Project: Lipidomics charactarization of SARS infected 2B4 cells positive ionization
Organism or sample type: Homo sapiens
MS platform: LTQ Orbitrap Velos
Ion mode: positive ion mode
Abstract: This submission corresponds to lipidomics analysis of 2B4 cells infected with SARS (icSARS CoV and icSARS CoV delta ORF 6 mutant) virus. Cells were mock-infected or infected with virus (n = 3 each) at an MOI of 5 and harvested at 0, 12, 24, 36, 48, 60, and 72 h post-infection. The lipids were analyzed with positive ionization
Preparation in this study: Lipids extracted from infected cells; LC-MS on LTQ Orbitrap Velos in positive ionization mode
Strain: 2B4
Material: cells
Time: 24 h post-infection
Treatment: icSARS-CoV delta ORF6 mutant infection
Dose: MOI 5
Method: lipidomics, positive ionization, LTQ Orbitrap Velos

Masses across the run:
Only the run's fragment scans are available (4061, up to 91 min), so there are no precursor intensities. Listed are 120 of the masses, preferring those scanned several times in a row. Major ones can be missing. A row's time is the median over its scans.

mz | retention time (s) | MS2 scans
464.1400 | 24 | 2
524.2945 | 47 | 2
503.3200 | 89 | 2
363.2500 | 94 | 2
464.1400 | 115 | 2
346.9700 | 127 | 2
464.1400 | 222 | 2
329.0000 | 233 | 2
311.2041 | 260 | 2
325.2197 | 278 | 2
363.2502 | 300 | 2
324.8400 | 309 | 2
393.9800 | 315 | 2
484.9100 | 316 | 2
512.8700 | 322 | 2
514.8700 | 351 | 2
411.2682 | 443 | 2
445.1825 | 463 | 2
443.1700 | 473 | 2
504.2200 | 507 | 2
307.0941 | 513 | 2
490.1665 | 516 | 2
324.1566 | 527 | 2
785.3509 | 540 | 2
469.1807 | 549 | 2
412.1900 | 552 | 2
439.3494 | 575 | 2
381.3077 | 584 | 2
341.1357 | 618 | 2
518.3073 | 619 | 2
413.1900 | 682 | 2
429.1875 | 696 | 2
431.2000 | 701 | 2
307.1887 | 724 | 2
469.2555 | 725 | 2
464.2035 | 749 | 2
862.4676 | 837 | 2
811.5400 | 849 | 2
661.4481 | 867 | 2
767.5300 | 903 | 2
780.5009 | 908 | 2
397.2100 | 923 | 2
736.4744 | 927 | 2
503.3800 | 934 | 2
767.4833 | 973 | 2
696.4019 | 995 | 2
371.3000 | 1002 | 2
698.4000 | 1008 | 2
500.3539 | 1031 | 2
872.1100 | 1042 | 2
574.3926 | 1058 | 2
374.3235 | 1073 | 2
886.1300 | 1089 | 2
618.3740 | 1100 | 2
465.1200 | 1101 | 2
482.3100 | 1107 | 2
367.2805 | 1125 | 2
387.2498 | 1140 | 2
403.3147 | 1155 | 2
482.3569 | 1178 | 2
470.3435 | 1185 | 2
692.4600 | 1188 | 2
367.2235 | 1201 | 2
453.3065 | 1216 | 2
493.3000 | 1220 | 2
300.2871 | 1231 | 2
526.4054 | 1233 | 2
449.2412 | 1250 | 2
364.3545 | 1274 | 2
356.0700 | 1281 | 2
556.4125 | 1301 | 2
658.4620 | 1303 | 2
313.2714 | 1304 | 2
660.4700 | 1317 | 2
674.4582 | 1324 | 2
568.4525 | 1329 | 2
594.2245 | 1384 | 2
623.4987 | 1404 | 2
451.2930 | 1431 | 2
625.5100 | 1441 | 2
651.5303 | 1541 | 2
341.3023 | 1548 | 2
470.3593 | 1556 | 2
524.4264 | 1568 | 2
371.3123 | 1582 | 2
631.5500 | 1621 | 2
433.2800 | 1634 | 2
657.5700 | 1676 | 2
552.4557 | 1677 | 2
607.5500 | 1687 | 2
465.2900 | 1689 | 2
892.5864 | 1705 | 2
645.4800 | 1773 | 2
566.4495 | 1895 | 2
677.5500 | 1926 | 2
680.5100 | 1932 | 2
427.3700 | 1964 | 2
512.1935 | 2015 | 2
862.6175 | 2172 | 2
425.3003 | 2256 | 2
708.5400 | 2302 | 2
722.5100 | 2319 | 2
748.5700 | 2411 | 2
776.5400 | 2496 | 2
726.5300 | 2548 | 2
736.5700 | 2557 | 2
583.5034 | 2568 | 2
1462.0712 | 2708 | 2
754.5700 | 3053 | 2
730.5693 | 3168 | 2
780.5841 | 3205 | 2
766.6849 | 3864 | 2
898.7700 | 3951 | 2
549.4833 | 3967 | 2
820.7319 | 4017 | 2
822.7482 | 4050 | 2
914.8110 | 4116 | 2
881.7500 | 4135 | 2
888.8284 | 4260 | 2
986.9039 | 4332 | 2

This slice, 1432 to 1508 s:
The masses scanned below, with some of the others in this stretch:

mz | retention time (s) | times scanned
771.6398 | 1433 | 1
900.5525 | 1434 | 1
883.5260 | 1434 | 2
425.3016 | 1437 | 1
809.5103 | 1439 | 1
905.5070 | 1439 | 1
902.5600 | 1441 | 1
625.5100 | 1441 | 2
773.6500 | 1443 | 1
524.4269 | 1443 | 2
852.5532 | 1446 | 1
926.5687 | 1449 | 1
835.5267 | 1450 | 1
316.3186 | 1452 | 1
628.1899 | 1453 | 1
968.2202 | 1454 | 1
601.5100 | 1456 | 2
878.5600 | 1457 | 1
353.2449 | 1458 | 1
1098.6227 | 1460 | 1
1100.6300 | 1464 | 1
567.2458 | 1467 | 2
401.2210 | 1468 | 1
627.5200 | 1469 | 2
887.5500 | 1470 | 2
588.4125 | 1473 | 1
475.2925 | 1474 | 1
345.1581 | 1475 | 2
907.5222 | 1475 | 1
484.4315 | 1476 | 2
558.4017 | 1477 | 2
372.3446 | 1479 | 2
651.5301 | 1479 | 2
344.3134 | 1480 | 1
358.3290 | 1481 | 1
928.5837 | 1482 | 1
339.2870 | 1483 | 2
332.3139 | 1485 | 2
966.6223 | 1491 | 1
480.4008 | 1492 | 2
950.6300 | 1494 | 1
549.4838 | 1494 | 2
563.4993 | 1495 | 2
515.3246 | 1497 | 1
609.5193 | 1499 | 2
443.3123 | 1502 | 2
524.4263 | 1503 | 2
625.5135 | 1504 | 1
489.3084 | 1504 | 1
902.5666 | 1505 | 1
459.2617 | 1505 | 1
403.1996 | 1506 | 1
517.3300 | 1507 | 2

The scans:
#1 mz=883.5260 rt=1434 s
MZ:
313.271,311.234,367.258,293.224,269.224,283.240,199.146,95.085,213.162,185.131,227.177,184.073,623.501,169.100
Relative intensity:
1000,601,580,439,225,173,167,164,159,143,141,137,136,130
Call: [M+H]+ of PI 38:6, C47H79O13P.
Peak formulas, by exact mass:
  95.085 C7H11+
  169.100 C13H13+
  185.131 C14H17+
  199.146 C15H19+
  213.162 C16H21+
  269.224 C20H29+
  283.240 C21H31+
  293.224 C22H29+
  311.234 C22H31O+
  313.271 C19H37O3+
  367.258 C18H40O5P+

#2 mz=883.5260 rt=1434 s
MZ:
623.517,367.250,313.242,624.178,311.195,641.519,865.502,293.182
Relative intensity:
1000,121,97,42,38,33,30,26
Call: Composition C47H80O13P+; not identified further. A better scan would help confirm this.

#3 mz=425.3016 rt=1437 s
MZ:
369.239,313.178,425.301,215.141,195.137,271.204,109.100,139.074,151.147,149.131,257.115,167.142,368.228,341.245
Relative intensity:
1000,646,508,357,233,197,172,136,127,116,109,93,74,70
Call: Composition C28H41O3+; not identified further.
Peak formulas, by exact mass:
  109.100 C8H13+
  139.074 C8H11O2+
  149.131 C11H17+
  151.147 C11H19+
  167.142 C11H19O+
  195.137 C12H19O2+
  215.141 C15H19O+
  257.115 C16H17O3+
  271.204 C19H27O+
  313.178 C20H25O3+
  341.245 C23H33O2+ (loss of C5H8O)
  369.239 C24H33O3+ (loss of C4H8)
  425.301 C28H41O3+ (precursor)

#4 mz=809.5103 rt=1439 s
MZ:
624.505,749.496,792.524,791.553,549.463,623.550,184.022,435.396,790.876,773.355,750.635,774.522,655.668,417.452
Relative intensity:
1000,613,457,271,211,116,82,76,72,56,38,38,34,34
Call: Best ion formula, uncertain: C41H78O13P+. A better scan would help confirm this.

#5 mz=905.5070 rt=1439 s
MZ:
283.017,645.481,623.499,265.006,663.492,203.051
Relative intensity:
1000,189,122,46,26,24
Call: [M+Na]+ of PI 38:6, C47H79O13P.
Peak formulas, by exact mass:
  265.006 C6H11NaO8P+
  283.017 C6H13NaO9P+

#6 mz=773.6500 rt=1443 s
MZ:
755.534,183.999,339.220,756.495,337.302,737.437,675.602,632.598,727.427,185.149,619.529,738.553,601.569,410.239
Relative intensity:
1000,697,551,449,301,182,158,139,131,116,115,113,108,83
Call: Best ion formula, uncertain: C44H90N2O6P+. A better scan would help confirm this.

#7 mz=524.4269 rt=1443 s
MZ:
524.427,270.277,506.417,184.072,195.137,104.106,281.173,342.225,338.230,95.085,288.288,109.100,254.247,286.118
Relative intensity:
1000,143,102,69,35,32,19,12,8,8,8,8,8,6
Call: Precursor loses H2O to 506.417. Small ions: 109.100 C8H13+, 104.106 C5H14NO+, 95.085 C7H11+. Possible markers: 104.106 (choline).

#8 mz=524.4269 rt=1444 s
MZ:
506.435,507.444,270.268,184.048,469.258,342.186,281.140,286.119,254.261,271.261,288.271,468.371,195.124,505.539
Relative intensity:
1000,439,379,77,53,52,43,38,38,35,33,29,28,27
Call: Best ion formula, uncertain: C31H58NO5+. A better scan would help confirm this.

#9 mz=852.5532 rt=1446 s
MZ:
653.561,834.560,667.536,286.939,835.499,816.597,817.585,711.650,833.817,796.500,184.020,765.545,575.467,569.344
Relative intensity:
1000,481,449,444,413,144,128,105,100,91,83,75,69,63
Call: Best ion formula, uncertain: C43H83NO13P+. This ion alone may not settle the call.

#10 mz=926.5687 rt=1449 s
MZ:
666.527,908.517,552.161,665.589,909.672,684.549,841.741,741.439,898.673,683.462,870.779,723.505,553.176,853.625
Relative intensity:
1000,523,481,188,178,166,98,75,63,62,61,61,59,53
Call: Best ion formula, uncertain: C49H85NO13P+.

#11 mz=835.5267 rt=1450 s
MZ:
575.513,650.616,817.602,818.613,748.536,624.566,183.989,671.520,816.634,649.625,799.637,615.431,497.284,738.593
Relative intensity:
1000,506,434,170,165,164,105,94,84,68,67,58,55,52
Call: Best ion formula, uncertain: C48H76NaO10+.

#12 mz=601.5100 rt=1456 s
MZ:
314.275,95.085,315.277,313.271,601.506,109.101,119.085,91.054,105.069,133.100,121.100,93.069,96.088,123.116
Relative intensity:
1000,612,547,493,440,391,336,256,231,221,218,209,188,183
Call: Small ions: 133.100 C10H13+, 123.116 C9H15+, 121.100 C9H13+, 119.085 C9H11+, 109.101 C8H13+, 105.069 C8H9+, 95.085 C7H11+, 93.069 C7H9+, 91.054 C7H7+. Possible markers: 91.054 (benzyl or tropylium).

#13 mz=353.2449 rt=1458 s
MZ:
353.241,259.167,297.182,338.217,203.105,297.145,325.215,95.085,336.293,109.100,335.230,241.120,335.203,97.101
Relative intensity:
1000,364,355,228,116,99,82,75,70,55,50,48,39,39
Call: Precursor loses C2H4 to 325.215, C4H8 to 297.182. Small ions: 109.100 C8H13+, 97.101 C7H13+, 95.085 C7H11+.

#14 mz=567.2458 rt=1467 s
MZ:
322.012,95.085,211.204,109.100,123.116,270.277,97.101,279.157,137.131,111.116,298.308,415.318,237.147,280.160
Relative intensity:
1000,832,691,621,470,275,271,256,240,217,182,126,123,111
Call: Small ions: 137.131 C10H17+, 123.116 C9H15+, 111.116 C8H15+, 109.100 C8H13+, 97.101 C7H13+, 95.085 C7H11+.

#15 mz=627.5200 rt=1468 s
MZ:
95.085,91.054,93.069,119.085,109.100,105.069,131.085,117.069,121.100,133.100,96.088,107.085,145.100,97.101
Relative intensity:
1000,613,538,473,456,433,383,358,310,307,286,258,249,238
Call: Small ions: 145.100 C11H13+, 133.100 C10H13+, 131.085 C10H11+, 121.100 C9H13+, 119.085 C9H11+, 117.069 C9H9+, 109.100 C8H13+, 107.085 C8H11+, 105.069 C8H9+, 97.101 C7H13+, 95.085 C7H11+, 93.069 C7H9+, 91.054 C7H7+. Possible markers: 91.054 (benzyl or tropylium).

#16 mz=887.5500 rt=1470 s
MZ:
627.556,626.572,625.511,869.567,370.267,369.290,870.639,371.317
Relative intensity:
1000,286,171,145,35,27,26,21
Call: A weak lead: PI 38:5, C47H81O13P, [M+H]+. The selected precursor is its M+2 isotope peak.

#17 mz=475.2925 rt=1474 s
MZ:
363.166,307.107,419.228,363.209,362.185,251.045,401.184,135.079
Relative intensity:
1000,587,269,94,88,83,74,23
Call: Best ion formula, uncertain: C28H44O4P+. The call may need more than this one scan. Much of the strong signal is not assigned to this ion.

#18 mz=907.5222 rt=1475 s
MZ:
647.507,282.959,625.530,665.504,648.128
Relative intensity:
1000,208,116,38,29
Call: Ion C47H81NaO13P+, likely [M+Na]+ of C47H81O13P; structure open. A better scan would help confirm this.
Peak formulas, by exact mass:
  282.959 C8H5NaO8P+
  625.530 C45H69O+

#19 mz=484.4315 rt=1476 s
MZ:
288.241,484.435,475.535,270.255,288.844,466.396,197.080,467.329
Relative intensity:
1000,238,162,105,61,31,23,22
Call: Best ion formula, uncertain: C29H58NO4+. A better scan would help confirm this. Much of the strong signal is not assigned to this ion.

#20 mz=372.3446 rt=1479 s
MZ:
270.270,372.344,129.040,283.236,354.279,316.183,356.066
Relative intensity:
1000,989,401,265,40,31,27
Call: Best ion formula, uncertain: C22H46NO3+. A better scan would help confirm this. Much of the strong signal is not assigned to this ion.

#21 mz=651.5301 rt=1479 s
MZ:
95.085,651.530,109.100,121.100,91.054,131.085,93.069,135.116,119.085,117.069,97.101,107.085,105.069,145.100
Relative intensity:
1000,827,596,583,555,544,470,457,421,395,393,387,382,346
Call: Ion C43H71O4+, likely [M+H-H2O]+ of C43H72O5; structure open.
Peak formulas, by exact mass:
  91.054 C7H7+
  93.069 C7H9+
  95.085 C7H11+
  97.101 C7H13+
  105.069 C8H9+
  107.085 C8H11+
  109.100 C8H13+
  117.069 C9H9+
  119.085 C9H11+
  121.100 C9H13+
  131.085 C10H11+
  135.116 C10H15+
  145.100 C11H13+
  651.530 C43H71O4+ (precursor)

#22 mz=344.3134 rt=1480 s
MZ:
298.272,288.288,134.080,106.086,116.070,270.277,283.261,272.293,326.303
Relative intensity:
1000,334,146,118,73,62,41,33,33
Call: Ion C20H42NO3+, likely [M+H]+ of C20H41NO3; structure open.
Peak formulas, by exact mass:
  106.086 C4H12NO2+
  116.070 C5H10NO2+
  134.080 C5H12NO3+
  270.277 C17H36NO+ (loss of C3H6O2)
  283.261 C18H35O2+ (loss of C2H7NO)
  288.288 C17H38NO2+ (loss of C3H4O)
  298.272 C18H36NO2+ (loss of C2H6O)
Possible structures for C20H41NO3 [M+H]+ (probability):
  CCCCCCCCCCCCCCCCNC(C(=O)O)C(C)O: 0.17
  other: 0.83

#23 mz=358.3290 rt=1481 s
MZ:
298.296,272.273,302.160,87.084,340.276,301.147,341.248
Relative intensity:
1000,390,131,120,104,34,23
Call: Composition C21H44NO3+; not identified further. A better scan would help confirm this.

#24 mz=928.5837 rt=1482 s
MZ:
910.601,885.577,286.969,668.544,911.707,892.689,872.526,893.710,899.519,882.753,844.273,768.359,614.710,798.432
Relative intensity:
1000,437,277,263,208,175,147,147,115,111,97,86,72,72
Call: Best ion formula, uncertain: C49H87NO13P+.

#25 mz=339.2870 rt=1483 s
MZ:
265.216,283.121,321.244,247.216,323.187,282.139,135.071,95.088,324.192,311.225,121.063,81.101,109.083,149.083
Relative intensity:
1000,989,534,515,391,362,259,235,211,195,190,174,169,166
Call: Best ion formula, uncertain: C21H39O3+. A better scan would help confirm this. Much of the strong signal is not assigned to this ion.

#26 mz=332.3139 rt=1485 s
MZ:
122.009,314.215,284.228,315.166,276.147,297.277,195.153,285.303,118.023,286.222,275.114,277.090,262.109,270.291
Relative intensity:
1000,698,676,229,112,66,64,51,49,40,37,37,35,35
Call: Best ion formula, uncertain: C19H42NO3+. A better scan would help confirm this.

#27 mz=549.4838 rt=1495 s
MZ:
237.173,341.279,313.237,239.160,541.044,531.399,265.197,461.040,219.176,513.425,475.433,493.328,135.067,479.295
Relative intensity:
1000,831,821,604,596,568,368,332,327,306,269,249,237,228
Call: Composition C35H65O4+; not identified further. A better scan would help confirm this.

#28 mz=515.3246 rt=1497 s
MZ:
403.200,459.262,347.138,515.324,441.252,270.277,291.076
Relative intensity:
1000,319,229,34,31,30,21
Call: Ion C31H48O4P+, likely [M+H]+ of C31H47O4P; structure open.
Peak formulas, by exact mass:
  347.138 C19H24O4P+
  403.200 C23H32O4P+
  459.262 C27H40O4P+ (loss of C4H8)
  515.324 C31H48O4P+ (precursor)

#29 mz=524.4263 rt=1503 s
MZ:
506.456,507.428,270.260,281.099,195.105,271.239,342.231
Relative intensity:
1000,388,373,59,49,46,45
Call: Best ion formula, uncertain: C31H58NO5+. A better scan would help confirm this.

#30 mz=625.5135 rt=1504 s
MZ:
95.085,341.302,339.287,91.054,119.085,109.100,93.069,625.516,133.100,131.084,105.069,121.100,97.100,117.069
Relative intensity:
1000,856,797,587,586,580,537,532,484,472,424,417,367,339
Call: Best ion formula, uncertain: C41H69O4+.
Peak formulas, by exact mass:
  91.054 C7H7+
  93.069 C7H9+
  95.085 C7H11+
  97.100 C7H13+
  105.069 C8H9+
  109.100 C8H13+
  117.069 C9H9+
  119.085 C9H11+
  121.100 C9H13+
  131.084 C10H11+
  133.100 C10H13+
  339.287 C21H39O3+
  341.302 C21H41O3+
  625.516 C41H69O4+ (precursor)

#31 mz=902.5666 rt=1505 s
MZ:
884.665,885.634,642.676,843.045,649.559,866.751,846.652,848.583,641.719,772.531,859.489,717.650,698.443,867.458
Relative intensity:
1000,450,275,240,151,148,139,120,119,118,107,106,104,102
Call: Best ion formula, uncertain: C47H85NO13P+. This ion alone may not settle the call. Much of the strong signal is not assigned to this ion.

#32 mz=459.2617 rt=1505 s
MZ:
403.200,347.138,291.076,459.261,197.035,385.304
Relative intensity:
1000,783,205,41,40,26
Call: Best ion formula, uncertain: C27H40O4P+.
Peak formulas, by exact mass:
  291.076 C15H16O4P+
  347.138 C19H24O4P+
  403.200 C23H32O4P+ (loss of C4H8)
  459.261 C27H40O4P+ (precursor)

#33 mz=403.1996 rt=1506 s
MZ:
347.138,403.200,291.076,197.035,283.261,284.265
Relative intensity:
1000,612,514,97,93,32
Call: Best ion formula, uncertain: C23H32O4P+.
Peak formulas, by exact mass:
  197.035 C9H10O3P+
  291.076 C15H16O4P+
  347.138 C19H24O4P+ (loss of C4H8)
  403.200 C23H32O4P+ (precursor)
Possible structures for C23H31O4P [M+H]+ (probability):
  Cc1cc2c(c(C(C)(C)C)c1)OP(=O)(O)Oc1c(cc(C)cc1C(C)(C)C)C2: 0.31
  other: 0.69

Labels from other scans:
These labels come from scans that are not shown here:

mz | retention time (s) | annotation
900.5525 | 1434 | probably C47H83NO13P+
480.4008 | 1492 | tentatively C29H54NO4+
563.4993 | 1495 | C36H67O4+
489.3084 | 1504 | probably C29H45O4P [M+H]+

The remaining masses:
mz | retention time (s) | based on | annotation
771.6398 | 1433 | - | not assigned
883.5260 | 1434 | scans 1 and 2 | PI 38:6, C47H79O13P [M+H]+
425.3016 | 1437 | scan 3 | C28H41O3+
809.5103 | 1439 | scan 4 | tentatively C41H78O13P+
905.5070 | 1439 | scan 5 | PI 38:6, C47H79O13P [M+Na]+
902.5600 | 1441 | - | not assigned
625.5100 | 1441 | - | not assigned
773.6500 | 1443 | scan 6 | tentatively C44H90N2O6P+
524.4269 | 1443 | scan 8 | tentatively C31H58NO5+
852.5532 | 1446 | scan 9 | tentatively C43H83NO13P+
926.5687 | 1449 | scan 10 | tentatively C49H85NO13P+
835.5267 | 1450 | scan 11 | tentatively C48H76NaO10+
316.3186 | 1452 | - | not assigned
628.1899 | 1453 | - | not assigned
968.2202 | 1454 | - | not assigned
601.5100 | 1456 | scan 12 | not assigned
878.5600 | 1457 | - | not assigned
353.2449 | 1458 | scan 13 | not assigned
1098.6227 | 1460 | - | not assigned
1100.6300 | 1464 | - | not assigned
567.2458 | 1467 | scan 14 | not assigned
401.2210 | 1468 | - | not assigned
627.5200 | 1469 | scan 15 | not assigned
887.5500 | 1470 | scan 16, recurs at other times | perhaps an isotope peak of C47H82O13P+ (perhaps background, or a peak's tail)
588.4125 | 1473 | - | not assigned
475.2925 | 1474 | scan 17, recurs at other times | tentatively C28H44O4P+ (the spectrum may be mixed) (perhaps background, or a peak's tail)
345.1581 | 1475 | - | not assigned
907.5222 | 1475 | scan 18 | probably C47H81O13P [M+Na]+
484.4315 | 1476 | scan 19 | tentatively C29H58NO4+ (the spectrum may be mixed)
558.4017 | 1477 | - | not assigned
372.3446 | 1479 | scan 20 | tentatively C22H46NO3+ (the spectrum may be mixed)
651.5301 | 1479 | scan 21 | probably C43H72O5 [M+H-H2O]+
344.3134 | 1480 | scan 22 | probably C20H41NO3 [M+H]+
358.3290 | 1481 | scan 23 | probably C21H44NO3+
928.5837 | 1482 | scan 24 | tentatively C49H87NO13P+
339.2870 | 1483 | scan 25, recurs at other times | tentatively C21H39O3+ (the spectrum may be mixed) (perhaps background, or a peak's tail)
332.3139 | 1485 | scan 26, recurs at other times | tentatively C19H42NO3+ (perhaps background, or a peak's tail)
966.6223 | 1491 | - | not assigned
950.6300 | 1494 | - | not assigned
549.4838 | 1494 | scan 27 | probably C35H65O4+
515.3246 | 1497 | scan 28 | probably C31H47O4P [M+H]+
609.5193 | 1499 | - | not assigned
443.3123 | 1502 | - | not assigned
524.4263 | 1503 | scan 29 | tentatively C31H58NO5+
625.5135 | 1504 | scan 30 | tentatively C41H69O4+
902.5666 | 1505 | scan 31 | tentatively C47H85NO13P+ (the spectrum may be mixed)
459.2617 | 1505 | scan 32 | tentatively C27H40O4P+
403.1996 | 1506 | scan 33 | tentatively C23H32O4P+
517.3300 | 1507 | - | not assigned